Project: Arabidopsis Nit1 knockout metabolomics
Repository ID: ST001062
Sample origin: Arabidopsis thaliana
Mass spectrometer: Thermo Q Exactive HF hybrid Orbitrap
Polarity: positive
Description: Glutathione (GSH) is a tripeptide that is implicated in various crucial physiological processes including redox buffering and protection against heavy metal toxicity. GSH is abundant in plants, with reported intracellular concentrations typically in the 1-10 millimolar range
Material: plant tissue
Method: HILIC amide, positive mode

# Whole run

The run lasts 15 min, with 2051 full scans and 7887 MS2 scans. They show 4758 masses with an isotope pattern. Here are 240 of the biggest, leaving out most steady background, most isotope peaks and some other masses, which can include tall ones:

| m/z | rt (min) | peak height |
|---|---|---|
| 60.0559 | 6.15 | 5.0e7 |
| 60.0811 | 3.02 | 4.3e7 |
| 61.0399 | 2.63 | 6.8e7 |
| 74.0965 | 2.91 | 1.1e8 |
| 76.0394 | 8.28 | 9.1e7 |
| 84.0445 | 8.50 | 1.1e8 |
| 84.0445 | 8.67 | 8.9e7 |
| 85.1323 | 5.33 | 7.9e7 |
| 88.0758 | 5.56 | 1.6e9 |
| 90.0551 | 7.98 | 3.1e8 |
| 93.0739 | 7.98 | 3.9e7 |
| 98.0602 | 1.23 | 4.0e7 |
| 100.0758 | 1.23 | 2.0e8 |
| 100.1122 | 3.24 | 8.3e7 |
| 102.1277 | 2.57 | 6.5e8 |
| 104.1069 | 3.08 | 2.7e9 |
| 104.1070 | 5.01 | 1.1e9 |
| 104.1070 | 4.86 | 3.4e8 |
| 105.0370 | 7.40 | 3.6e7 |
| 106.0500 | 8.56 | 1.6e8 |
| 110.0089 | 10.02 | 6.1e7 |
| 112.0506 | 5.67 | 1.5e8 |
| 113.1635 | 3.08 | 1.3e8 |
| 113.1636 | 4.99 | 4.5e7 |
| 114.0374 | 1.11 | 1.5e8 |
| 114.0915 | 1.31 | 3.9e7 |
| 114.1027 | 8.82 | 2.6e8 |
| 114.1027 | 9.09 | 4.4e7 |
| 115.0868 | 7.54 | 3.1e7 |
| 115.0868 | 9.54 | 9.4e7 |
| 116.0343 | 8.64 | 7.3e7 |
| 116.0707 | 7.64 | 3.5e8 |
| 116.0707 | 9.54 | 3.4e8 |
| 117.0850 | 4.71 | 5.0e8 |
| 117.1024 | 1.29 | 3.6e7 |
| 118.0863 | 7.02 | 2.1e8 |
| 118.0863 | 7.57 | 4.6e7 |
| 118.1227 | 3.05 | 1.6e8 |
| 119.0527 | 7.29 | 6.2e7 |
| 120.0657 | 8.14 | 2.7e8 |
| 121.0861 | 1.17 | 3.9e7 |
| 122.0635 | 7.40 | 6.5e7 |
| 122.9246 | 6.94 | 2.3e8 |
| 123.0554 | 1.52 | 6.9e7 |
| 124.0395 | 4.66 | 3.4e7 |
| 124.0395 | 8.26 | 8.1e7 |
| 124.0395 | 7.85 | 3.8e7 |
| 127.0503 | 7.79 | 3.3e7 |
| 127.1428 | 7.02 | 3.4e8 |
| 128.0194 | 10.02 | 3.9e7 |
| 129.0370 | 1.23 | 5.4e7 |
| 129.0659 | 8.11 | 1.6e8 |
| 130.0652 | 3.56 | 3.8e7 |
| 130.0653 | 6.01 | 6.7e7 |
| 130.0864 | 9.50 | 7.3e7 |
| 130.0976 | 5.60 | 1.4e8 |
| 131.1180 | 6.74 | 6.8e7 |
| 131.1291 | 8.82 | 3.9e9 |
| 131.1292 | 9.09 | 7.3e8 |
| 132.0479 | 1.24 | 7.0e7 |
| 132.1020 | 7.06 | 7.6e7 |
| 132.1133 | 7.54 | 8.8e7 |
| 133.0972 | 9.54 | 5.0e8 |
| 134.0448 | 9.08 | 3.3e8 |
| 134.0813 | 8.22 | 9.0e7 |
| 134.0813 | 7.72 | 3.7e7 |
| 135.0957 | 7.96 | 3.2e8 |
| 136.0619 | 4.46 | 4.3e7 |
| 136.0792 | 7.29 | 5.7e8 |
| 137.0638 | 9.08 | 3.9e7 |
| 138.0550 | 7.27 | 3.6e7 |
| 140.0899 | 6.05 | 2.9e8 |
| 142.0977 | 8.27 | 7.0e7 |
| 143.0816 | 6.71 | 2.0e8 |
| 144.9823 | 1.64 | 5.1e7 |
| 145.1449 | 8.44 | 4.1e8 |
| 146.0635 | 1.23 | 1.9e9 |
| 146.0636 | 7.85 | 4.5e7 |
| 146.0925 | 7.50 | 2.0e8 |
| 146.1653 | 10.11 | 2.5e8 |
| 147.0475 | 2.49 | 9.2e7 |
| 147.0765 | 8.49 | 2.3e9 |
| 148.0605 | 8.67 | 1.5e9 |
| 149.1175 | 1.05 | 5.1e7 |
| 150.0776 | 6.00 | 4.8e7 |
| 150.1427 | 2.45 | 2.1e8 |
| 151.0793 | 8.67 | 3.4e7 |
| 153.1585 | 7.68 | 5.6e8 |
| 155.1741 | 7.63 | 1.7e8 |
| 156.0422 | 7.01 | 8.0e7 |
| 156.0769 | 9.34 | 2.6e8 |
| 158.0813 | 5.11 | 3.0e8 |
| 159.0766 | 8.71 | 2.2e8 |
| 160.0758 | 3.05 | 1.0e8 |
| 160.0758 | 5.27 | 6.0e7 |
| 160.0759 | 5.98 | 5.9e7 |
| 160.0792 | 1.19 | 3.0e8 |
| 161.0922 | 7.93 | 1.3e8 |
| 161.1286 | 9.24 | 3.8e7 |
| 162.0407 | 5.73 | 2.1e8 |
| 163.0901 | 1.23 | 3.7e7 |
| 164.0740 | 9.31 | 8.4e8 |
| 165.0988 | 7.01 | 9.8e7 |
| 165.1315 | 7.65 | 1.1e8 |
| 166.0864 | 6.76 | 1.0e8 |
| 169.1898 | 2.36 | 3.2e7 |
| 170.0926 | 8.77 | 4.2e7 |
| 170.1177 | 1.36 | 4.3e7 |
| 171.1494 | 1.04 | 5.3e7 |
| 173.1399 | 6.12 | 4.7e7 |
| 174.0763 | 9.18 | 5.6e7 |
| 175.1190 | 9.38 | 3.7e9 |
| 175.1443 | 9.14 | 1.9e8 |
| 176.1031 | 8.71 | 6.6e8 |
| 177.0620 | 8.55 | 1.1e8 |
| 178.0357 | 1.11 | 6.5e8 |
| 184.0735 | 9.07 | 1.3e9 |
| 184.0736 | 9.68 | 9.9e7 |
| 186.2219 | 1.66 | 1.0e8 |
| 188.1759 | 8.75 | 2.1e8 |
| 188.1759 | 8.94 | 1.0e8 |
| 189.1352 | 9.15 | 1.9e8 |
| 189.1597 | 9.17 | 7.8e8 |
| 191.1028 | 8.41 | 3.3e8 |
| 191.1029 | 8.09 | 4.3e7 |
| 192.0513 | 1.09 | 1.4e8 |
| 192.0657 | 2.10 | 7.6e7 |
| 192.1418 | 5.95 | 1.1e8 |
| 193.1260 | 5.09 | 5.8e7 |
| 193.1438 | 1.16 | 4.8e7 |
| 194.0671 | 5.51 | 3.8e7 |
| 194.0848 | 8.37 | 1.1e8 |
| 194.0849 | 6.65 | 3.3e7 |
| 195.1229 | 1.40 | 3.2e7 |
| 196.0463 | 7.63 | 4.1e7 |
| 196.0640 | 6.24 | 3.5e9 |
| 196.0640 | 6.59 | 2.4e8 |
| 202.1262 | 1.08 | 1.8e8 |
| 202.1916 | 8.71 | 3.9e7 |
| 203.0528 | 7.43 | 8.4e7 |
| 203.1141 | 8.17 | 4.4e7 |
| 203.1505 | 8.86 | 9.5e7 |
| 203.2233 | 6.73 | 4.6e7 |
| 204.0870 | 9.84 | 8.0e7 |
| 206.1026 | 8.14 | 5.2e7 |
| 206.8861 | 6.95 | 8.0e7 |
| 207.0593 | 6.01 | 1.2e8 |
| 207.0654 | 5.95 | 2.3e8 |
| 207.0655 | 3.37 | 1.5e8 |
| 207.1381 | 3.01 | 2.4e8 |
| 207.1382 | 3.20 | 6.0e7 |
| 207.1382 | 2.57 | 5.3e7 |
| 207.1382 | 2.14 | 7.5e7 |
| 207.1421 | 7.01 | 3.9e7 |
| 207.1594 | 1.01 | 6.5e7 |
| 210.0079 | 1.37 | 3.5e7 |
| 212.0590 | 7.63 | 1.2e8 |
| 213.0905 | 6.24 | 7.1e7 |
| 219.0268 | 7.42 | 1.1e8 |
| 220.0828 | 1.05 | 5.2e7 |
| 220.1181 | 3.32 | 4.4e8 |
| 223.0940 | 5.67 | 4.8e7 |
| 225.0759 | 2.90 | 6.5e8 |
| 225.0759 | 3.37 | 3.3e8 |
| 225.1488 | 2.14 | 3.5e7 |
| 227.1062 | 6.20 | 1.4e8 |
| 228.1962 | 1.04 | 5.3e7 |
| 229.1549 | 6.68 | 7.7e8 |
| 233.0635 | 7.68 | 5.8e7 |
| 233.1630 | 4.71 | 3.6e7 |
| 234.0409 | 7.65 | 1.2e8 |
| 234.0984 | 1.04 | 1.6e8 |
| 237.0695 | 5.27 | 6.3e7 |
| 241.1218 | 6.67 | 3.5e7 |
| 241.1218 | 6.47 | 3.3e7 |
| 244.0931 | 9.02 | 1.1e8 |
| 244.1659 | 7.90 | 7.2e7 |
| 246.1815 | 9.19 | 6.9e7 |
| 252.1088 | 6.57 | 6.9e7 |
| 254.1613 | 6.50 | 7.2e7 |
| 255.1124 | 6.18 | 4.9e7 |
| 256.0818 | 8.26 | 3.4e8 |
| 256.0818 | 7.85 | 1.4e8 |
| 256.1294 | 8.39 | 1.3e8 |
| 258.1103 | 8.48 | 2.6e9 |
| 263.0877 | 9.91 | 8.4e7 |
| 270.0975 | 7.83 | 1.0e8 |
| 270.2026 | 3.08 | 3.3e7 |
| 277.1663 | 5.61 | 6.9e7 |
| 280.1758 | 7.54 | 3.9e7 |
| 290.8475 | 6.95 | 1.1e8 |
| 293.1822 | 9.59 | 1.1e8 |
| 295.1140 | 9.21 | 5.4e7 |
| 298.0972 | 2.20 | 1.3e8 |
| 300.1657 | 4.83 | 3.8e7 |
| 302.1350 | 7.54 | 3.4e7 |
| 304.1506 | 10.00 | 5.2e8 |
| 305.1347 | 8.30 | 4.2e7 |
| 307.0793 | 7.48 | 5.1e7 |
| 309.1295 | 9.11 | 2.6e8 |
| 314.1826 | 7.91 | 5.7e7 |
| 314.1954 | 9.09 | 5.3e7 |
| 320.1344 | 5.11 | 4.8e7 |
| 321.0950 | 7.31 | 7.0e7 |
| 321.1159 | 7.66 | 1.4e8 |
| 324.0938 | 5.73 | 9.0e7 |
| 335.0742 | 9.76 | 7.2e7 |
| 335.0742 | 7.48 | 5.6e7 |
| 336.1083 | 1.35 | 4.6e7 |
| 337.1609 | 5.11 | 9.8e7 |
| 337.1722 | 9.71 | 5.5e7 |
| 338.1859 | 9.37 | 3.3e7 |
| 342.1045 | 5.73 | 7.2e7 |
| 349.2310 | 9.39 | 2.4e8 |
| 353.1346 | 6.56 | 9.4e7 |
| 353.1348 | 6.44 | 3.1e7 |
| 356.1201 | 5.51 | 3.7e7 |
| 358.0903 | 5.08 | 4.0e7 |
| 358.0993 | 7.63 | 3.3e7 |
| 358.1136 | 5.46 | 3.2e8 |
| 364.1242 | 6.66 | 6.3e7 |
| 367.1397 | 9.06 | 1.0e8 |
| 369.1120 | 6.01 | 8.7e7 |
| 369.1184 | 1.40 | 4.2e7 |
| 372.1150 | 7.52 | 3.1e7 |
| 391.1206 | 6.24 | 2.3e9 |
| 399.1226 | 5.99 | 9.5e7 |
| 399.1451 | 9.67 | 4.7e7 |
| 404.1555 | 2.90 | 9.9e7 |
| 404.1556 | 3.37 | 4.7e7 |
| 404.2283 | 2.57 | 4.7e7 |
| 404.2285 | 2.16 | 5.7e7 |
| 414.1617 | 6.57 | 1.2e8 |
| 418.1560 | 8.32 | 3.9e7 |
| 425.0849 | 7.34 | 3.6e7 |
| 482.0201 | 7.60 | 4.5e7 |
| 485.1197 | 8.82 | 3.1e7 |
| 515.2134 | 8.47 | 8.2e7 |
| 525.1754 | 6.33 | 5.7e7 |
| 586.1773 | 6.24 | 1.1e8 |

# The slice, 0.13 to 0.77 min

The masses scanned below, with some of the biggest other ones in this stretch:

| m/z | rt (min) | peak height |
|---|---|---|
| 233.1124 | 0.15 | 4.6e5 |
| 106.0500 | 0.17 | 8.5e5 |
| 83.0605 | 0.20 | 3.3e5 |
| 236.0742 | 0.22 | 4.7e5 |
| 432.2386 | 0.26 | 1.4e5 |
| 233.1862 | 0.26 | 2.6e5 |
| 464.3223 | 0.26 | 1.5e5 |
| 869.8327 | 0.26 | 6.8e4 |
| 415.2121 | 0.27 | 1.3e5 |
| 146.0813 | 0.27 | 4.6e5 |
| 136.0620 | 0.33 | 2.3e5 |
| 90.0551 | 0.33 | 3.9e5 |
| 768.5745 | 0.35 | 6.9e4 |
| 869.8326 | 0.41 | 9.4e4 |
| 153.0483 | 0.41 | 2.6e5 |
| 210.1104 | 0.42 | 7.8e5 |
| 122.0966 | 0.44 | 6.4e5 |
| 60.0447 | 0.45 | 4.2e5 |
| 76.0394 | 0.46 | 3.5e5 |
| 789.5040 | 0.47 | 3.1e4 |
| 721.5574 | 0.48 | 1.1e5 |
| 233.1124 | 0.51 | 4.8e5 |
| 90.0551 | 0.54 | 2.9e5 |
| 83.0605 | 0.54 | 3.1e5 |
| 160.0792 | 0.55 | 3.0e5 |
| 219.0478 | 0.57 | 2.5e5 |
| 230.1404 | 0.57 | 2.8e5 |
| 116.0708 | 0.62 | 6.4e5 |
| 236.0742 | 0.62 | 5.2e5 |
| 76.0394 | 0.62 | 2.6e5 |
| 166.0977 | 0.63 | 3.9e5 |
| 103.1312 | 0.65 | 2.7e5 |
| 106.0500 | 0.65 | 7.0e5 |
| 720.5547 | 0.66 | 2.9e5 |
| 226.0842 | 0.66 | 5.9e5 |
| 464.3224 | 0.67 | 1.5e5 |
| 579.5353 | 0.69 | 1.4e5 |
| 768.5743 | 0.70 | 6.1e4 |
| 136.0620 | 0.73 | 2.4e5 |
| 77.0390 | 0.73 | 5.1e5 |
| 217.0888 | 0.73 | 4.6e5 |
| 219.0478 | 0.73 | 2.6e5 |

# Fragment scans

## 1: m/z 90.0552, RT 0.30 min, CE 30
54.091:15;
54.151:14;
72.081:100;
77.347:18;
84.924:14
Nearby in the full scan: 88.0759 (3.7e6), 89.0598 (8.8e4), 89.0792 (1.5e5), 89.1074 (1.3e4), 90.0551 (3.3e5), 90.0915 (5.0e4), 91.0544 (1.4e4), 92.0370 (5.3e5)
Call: Ion formula C3H8NO2+; adduct and structure open. This scan alone may not settle the call. Some main peaks are unassigned, so the spectrum may be mixed.

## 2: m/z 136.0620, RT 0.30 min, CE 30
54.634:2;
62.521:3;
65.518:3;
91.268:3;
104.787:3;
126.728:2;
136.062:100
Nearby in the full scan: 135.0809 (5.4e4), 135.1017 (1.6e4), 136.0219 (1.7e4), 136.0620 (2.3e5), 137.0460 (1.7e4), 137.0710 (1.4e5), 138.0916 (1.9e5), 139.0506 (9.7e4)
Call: Ion formula C5H6N5+; adduct and structure open. This scan alone may not settle the call.

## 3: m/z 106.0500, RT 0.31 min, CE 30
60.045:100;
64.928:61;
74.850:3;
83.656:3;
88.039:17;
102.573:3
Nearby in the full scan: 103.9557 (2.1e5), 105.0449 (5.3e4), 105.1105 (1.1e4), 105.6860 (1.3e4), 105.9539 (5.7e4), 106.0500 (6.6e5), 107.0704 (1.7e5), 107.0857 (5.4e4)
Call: Likely formula C3H7NO3 ([M+H]+, ion C3H8NO3+). Class: Carboxylic acids and derivatives.
Possible structures for C3H7NO3 [M+H]+ (probability): SERINE, NC(CO)C(=O)O: 41% | something else: 59%
Peaks: m/z 88.039 C3H6NO2+ loss of H2O | m/z 60.045 C2H6NO+ loss of CH2O2

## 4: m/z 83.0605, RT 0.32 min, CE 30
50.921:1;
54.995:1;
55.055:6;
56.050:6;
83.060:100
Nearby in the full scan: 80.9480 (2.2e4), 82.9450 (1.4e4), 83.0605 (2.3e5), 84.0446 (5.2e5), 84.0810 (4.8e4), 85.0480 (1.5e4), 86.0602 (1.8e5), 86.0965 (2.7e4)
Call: Likely formula C4H6N2 ([M+H]+, ion C4H7N2+).

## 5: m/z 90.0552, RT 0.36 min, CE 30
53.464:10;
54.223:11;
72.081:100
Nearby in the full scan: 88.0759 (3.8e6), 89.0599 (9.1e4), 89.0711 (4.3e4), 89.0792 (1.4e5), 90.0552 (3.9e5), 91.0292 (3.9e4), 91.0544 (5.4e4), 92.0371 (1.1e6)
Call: Ion formula C3H8NO2+; adduct and structure open. This scan alone may not settle the call. Some main peaks are unassigned, so the spectrum may be mixed.

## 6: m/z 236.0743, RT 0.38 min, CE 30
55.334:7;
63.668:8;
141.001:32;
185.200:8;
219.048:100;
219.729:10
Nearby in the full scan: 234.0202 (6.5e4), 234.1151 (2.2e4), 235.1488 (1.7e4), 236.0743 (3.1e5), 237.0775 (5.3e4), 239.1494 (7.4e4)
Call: Ion formula C12H14NO2S+; adduct and structure open.
Peaks: m/z 219.048 C12H11O2S+ loss of NH3 | m/z 141.001 C6H5O2S+ loss of C6H9N

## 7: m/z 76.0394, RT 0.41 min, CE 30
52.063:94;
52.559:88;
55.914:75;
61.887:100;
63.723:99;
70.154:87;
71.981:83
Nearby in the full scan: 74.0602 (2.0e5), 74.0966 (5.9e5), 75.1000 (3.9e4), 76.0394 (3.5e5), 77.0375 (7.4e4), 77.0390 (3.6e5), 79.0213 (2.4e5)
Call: Tentative composition C2H6NO2+. Some main peaks are unassigned, so the spectrum may be mixed.

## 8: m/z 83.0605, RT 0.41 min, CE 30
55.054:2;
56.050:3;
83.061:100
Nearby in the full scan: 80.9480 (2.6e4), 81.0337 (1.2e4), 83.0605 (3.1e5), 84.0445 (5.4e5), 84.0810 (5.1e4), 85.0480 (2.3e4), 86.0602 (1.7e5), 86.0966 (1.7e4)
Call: Likely formula C4H6N2 ([M+H]+, ion C4H7N2+).
Possible structures for C4H6N2 [M+H]+ (probability): Fomepizole, Cc1cn[nH]c1: 19% | 4-methylimidazole, Cc1cnc[nH]1: 5% | N-methylpyrazole, Cn1cccn1: 4% | 5-methyl-1H-pyrazole, Cc1ccn[nH]1: 3% | 1-Methylimidazole, Cn1ccnc1: 3% | something else: 66%
Peaks: m/z 83.061 precursor | m/z 56.050 C3H6N+ loss of HCN

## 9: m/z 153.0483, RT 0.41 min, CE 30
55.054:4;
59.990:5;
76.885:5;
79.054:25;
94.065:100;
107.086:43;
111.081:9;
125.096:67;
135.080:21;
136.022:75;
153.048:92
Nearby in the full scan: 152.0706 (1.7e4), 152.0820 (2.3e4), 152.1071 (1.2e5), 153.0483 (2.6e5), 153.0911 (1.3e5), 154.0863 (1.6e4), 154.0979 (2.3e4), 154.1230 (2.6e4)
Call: [M+H]+ of C7H8N2S; best candidate, uncertain: 1-Phenyl-2-thiourea, NC(=S)Nc1ccccc1.
Possible structures for C7H8N2S [M+H]+ (probability): 1-Phenyl-2-thiourea, NC(=S)Nc1ccccc1: 69% | something else: 31%
Peaks: m/z 153.048 precursor | m/z 136.022 C7H6NS+ loss of NH3 | m/z 94.065 C6H8N+ loss of CHNS | m/z 79.054 C6H7+ loss of CH2N2S | m/z 59.990 CH2NS+ loss of C6H7N | m/z 55.054 C4H7+ loss of C3H2N2S

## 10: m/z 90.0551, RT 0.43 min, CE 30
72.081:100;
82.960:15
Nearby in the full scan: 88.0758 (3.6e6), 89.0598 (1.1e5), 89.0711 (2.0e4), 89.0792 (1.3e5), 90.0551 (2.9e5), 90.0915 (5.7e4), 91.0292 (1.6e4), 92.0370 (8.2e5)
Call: Tentative composition C3H8NO2+. This scan alone may not settle the call. Some main peaks are unassigned, so the spectrum may be mixed.

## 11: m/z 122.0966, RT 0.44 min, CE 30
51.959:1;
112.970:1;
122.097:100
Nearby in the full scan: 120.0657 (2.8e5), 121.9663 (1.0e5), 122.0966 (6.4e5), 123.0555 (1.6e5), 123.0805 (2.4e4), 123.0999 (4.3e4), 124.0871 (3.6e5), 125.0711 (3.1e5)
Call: Ion formula C8H12N+; adduct and structure open. This scan alone may not settle the call.

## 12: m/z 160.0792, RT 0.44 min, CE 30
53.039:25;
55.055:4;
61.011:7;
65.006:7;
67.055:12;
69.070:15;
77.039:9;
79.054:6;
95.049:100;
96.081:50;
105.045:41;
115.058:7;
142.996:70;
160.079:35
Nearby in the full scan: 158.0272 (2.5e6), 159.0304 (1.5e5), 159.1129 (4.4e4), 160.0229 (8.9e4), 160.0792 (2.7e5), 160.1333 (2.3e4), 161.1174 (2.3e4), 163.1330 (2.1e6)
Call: Tentatively 6-methylsulfinylhexanenitrile, C[S+]([O-])CCCCCC#N or a related isomer (C7H13NOS, [M+H]+).
Possible structures for C7H13NOS [M+H]+ (probability): 6-methylsulfinylhexanenitrile, C[S+]([O-])CCCCCC#N: 37% | 6-(methylthio)hexanenitrile oxide, CSCCCCCC#[N+][O-]: 7% | something else: 56%
Peaks: m/z 160.079 precursor | m/z 115.058 C6H11S+ loss of CH3NO | m/z 96.081 C6H10N+ loss of CH4OS | m/z 95.049 C6H7O+ | m/z 79.054 C6H7+ | m/z 77.039 C6H5+ | m/z 69.070 C5H9+ loss of C2H5NOS | m/z 67.055 C5H7+ loss of C2H7NOS | m/z 65.006 CH5OS+ loss of C6H9N | m/z 61.011 C2H5S+ loss of C5H9NO | m/z 53.039 C4H5+

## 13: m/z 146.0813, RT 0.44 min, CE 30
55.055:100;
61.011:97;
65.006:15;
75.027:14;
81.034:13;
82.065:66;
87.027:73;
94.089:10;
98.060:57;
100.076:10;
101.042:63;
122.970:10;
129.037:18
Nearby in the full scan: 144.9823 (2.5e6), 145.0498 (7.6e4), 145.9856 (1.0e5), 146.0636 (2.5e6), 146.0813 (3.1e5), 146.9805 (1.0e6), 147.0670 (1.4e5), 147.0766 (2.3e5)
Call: Tentatively N-Isobutyrylglycine, CC(C)C(=O)NCC(=O)O or a related isomer (C6H11NO3, [M+H]+). The spectrum may be mixed.

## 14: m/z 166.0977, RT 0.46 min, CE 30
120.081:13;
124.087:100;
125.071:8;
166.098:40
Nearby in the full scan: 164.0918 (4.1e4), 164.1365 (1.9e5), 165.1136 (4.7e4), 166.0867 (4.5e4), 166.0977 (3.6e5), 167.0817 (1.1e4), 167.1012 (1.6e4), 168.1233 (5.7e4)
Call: Likely formula C8H11N3O ([M+H]+, ion C8H12N3O+).
Peaks: m/z 166.098 precursor | m/z 125.071 C6H9N2O+ loss of C2H3N | m/z 124.087 C6H10N3+ loss of C2H2O

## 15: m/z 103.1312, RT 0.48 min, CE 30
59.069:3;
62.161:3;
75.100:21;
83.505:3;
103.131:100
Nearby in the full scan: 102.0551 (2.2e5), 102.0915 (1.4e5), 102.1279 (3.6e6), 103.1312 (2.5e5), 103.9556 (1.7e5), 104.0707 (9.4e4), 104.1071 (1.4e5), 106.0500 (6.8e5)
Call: Tentative composition C6H16N+. The selected precursor is its M+1 isotope peak.

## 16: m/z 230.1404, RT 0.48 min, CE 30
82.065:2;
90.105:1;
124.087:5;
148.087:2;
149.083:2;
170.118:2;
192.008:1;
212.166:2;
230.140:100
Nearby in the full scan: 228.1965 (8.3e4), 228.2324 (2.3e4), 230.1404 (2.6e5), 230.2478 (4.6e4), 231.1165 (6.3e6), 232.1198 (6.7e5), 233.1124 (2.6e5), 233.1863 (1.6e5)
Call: Tentative composition C12H16N5+.
Peaks: m/z 230.140 precursor | m/z 149.083 C7H9N4+ loss of C5H7N | m/z 148.087 C8H10N3+ loss of C4H6N2 | m/z 124.087 C6H10N3+ | m/z 82.065 C5H8N+

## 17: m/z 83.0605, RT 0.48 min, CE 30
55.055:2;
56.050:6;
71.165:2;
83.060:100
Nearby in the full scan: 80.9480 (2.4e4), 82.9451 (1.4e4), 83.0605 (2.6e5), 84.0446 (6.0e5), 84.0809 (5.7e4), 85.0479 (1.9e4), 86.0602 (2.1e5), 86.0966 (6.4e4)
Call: Likely formula C4H6N2 ([M+H]+, ion C4H7N2+).
Possible structures for C4H6N2 [M+H]+ (probability): Fomepizole, Cc1cn[nH]c1: 19% | 4-methylimidazole, Cc1cnc[nH]1: 5% | N-methylpyrazole, Cn1cccn1: 4% | 5-methyl-1H-pyrazole, Cc1ccn[nH]1: 3% | 1-Methylimidazole, Cn1ccnc1: 3% | something else: 66%
Peaks: m/z 83.060 precursor | m/z 56.050 C3H6N+ loss of HCN

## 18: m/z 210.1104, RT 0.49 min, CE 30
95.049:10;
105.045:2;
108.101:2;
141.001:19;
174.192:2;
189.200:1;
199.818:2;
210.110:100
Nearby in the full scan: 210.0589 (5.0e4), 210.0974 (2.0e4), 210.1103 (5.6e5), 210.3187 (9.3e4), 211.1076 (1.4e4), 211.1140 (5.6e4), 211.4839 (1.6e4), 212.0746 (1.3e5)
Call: Ion formula C9H17NNaO3+; adduct and structure open. Another ion of the same compound would help confirm this.

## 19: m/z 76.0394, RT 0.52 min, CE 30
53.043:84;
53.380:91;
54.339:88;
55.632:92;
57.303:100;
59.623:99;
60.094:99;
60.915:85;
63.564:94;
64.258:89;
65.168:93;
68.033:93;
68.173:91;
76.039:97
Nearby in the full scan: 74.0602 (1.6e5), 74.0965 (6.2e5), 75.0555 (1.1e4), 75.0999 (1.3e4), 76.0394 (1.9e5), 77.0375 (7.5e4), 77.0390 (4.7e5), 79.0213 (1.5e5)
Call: Tentative composition C2H6NO2+. Some main peaks are unassigned, so the spectrum may be mixed.

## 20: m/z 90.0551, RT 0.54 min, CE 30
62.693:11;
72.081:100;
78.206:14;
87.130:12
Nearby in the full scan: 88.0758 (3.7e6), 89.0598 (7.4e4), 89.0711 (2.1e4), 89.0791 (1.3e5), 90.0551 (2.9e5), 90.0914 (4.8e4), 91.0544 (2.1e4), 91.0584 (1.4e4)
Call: Tentative composition C3H8NO2+. This scan alone may not settle the call. Some main peaks are unassigned, so the spectrum may be mixed.

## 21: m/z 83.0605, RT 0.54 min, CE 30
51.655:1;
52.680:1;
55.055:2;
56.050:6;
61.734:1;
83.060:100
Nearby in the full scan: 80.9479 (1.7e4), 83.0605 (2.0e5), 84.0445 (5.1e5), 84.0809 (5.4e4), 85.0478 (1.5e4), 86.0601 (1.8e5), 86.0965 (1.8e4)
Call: Ion formula C4H7N2+; adduct and structure open. This scan alone may not settle the call.

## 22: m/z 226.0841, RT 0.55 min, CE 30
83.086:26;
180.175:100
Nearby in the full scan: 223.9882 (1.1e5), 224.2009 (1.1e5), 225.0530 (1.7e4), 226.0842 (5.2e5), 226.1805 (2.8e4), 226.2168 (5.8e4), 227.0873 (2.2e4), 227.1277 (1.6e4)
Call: Ion formula C9H17KNO3+; adduct and structure open. Another ion of the same compound would help confirm this.

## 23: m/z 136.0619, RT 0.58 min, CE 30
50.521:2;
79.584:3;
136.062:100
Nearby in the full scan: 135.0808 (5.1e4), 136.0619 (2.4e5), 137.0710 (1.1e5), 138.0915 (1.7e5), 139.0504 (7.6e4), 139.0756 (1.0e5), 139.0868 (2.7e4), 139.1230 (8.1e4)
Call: Tentative composition C5H6N5+. This scan alone may not settle the call.

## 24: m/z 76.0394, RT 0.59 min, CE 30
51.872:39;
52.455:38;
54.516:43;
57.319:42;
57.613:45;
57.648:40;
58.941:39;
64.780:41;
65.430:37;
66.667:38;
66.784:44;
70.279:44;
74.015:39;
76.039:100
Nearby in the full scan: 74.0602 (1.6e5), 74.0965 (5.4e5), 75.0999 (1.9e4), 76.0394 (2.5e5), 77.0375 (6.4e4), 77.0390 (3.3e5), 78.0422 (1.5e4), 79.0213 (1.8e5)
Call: Tentative composition C2H6NO2+. Some main peaks are unassigned, so the spectrum may be mixed.

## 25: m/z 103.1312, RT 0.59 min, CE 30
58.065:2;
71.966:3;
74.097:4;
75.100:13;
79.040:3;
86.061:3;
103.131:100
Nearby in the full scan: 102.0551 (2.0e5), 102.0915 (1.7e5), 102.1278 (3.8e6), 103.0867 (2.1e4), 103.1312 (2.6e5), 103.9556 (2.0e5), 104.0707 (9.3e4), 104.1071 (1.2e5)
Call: Ion formula C6H16N+; adduct and structure open. The selected precursor is its M+1 isotope peak.

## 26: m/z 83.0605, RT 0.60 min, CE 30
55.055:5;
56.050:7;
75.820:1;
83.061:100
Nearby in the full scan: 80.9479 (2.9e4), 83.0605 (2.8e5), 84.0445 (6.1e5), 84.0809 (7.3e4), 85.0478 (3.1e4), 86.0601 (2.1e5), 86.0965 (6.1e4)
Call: Likely formula C4H6N2 ([M+H]+, ion C4H7N2+).
Possible structures for C4H6N2 [M+H]+ (probability): Fomepizole, Cc1cn[nH]c1: 9% | 4-methylimidazole, Cc1cnc[nH]1: 5% | N-methylpyrazole, Cn1cccn1: 4% | 5-methyl-1H-pyrazole, Cc1ccn[nH]1: 3% | 1-Methylimidazole, Cn1ccnc1: 3% | something else: 76%
Peaks: m/z 83.061 precursor | m/z 56.050 C3H6N+ loss of HCN

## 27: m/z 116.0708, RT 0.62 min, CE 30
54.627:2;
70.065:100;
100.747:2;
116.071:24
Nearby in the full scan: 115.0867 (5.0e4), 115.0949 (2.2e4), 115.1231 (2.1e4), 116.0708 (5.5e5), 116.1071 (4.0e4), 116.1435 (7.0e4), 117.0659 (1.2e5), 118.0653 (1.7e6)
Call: Likely formula C5H9NO2 ([M+H]+, ion C5H10NO2+). Class: Carboxylic acids and derivatives. This scan alone may not settle the call.
Possible structures for C5H9NO2 [M+H]+ (probability): Proline, O=C(O)C1CCCN1: 32% | something else: 68%
Peaks: m/z 116.071 precursor | m/z 70.065 C4H8N+ loss of CH2O2

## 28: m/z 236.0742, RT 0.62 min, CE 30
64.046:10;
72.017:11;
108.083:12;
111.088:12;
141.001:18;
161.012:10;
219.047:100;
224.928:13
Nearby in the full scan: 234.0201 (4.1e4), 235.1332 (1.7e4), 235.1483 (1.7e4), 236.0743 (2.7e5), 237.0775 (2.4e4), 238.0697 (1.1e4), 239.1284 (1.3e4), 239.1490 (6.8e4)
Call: Tentative composition C12H14NO2S+.
Peaks: m/z 219.047 C12H11O2S+ loss of NH3 | m/z 141.001 C6H5O2S+ loss of C6H9N

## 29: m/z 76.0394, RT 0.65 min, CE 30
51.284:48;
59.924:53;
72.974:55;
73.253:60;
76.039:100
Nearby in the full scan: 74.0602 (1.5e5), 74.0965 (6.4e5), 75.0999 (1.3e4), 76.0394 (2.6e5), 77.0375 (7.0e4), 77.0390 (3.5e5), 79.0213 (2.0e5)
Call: Tentative composition C2H6NO2+. This scan alone may not settle the call. Some main peaks are unassigned, so the spectrum may be mixed.

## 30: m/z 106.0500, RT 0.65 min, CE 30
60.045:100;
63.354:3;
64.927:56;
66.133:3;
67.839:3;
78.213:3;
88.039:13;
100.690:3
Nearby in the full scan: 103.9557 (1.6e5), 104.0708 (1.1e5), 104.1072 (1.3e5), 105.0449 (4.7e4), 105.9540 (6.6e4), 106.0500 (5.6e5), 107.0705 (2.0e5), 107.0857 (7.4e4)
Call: Likely formula C3H7NO3 ([M+H]+, ion C3H8NO3+). Class: Carboxylic acids and derivatives.
Possible structures for C3H7NO3 [M+H]+ (probability): SERINE, NC(CO)C(=O)O: 41% | something else: 59%
Peaks: m/z 88.039 C3H6NO2+ loss of H2O | m/z 60.045 C2H6NO+ loss of CH2O2

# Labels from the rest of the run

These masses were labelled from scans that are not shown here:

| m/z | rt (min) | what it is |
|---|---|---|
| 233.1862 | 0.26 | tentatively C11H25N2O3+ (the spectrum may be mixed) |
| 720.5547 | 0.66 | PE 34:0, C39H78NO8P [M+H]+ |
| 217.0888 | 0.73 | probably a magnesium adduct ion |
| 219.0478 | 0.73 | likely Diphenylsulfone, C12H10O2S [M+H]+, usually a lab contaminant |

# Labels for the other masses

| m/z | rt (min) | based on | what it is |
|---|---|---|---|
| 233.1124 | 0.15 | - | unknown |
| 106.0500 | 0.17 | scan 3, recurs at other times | probably C3H7NO3 [M+H]+ (perhaps background, or a peak's tail) |
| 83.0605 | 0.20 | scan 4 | probably C4H6N2 [M+H]+ |
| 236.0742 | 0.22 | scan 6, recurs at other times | C12H14NO2S+ (perhaps background, or a peak's tail) |
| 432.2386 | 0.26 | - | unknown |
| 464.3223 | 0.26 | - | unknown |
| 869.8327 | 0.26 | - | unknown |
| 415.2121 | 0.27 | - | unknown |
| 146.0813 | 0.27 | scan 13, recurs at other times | tentatively N-Isobutyrylglycine or an isomer, C6H11NO3 [M+H]+ (the spectrum may be mixed) (perhaps background, or a peak's tail) |
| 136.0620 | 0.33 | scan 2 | probably C5H6N5+ |
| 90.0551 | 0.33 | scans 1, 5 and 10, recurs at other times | probably C3H8NO2+ (the spectrum may be mixed) (perhaps background, or a peak's tail) |
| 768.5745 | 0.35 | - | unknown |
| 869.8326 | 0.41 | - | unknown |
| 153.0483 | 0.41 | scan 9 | tentatively 1-Phenyl-2-thiourea, C7H8N2S [M+H]+ |
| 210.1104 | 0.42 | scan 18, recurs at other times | probably C9H17NNaO3+ (perhaps background, or a peak's tail) |
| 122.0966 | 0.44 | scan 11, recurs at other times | probably C8H12N+ (perhaps background, or a peak's tail) |
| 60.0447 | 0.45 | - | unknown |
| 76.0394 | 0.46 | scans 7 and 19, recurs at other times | tentatively C2H6NO2+ (the spectrum may be mixed) (perhaps background, or a peak's tail) |
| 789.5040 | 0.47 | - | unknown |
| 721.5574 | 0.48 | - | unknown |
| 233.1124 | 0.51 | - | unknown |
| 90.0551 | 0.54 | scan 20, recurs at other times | tentatively C3H8NO2+ (the spectrum may be mixed) (perhaps background, or a peak's tail) |
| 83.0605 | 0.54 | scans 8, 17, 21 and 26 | probably C4H6N2 [M+H]+ |
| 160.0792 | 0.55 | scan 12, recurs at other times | tentatively 6-methylsulfinylhexanenitrile or an isomer, C7H13NOS [M+H]+ (perhaps background, or a peak's tail) |
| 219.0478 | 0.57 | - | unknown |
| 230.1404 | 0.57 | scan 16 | tentatively C12H16N5+ |
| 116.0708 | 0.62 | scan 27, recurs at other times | probably C5H9NO2 [M+H]+ (perhaps background, or a peak's tail) |
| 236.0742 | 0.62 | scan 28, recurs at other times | tentatively C12H14NO2S+ (perhaps background, or a peak's tail) |
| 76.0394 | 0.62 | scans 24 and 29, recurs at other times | tentatively C2H6NO2+ (the spectrum may be mixed) (perhaps background, or a peak's tail) |
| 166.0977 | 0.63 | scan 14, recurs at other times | probably C8H11N3O [M+H]+ (perhaps background, or a peak's tail) |
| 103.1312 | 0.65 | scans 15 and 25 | perhaps an isotope peak of C6H16N+ |
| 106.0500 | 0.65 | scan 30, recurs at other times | probably C3H7NO3 [M+H]+ (perhaps background, or a peak's tail) |
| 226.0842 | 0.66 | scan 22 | probably C9H17KNO3+ |
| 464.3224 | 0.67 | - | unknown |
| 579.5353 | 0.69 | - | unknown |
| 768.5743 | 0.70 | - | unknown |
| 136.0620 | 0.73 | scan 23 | tentatively C5H6N5+ |
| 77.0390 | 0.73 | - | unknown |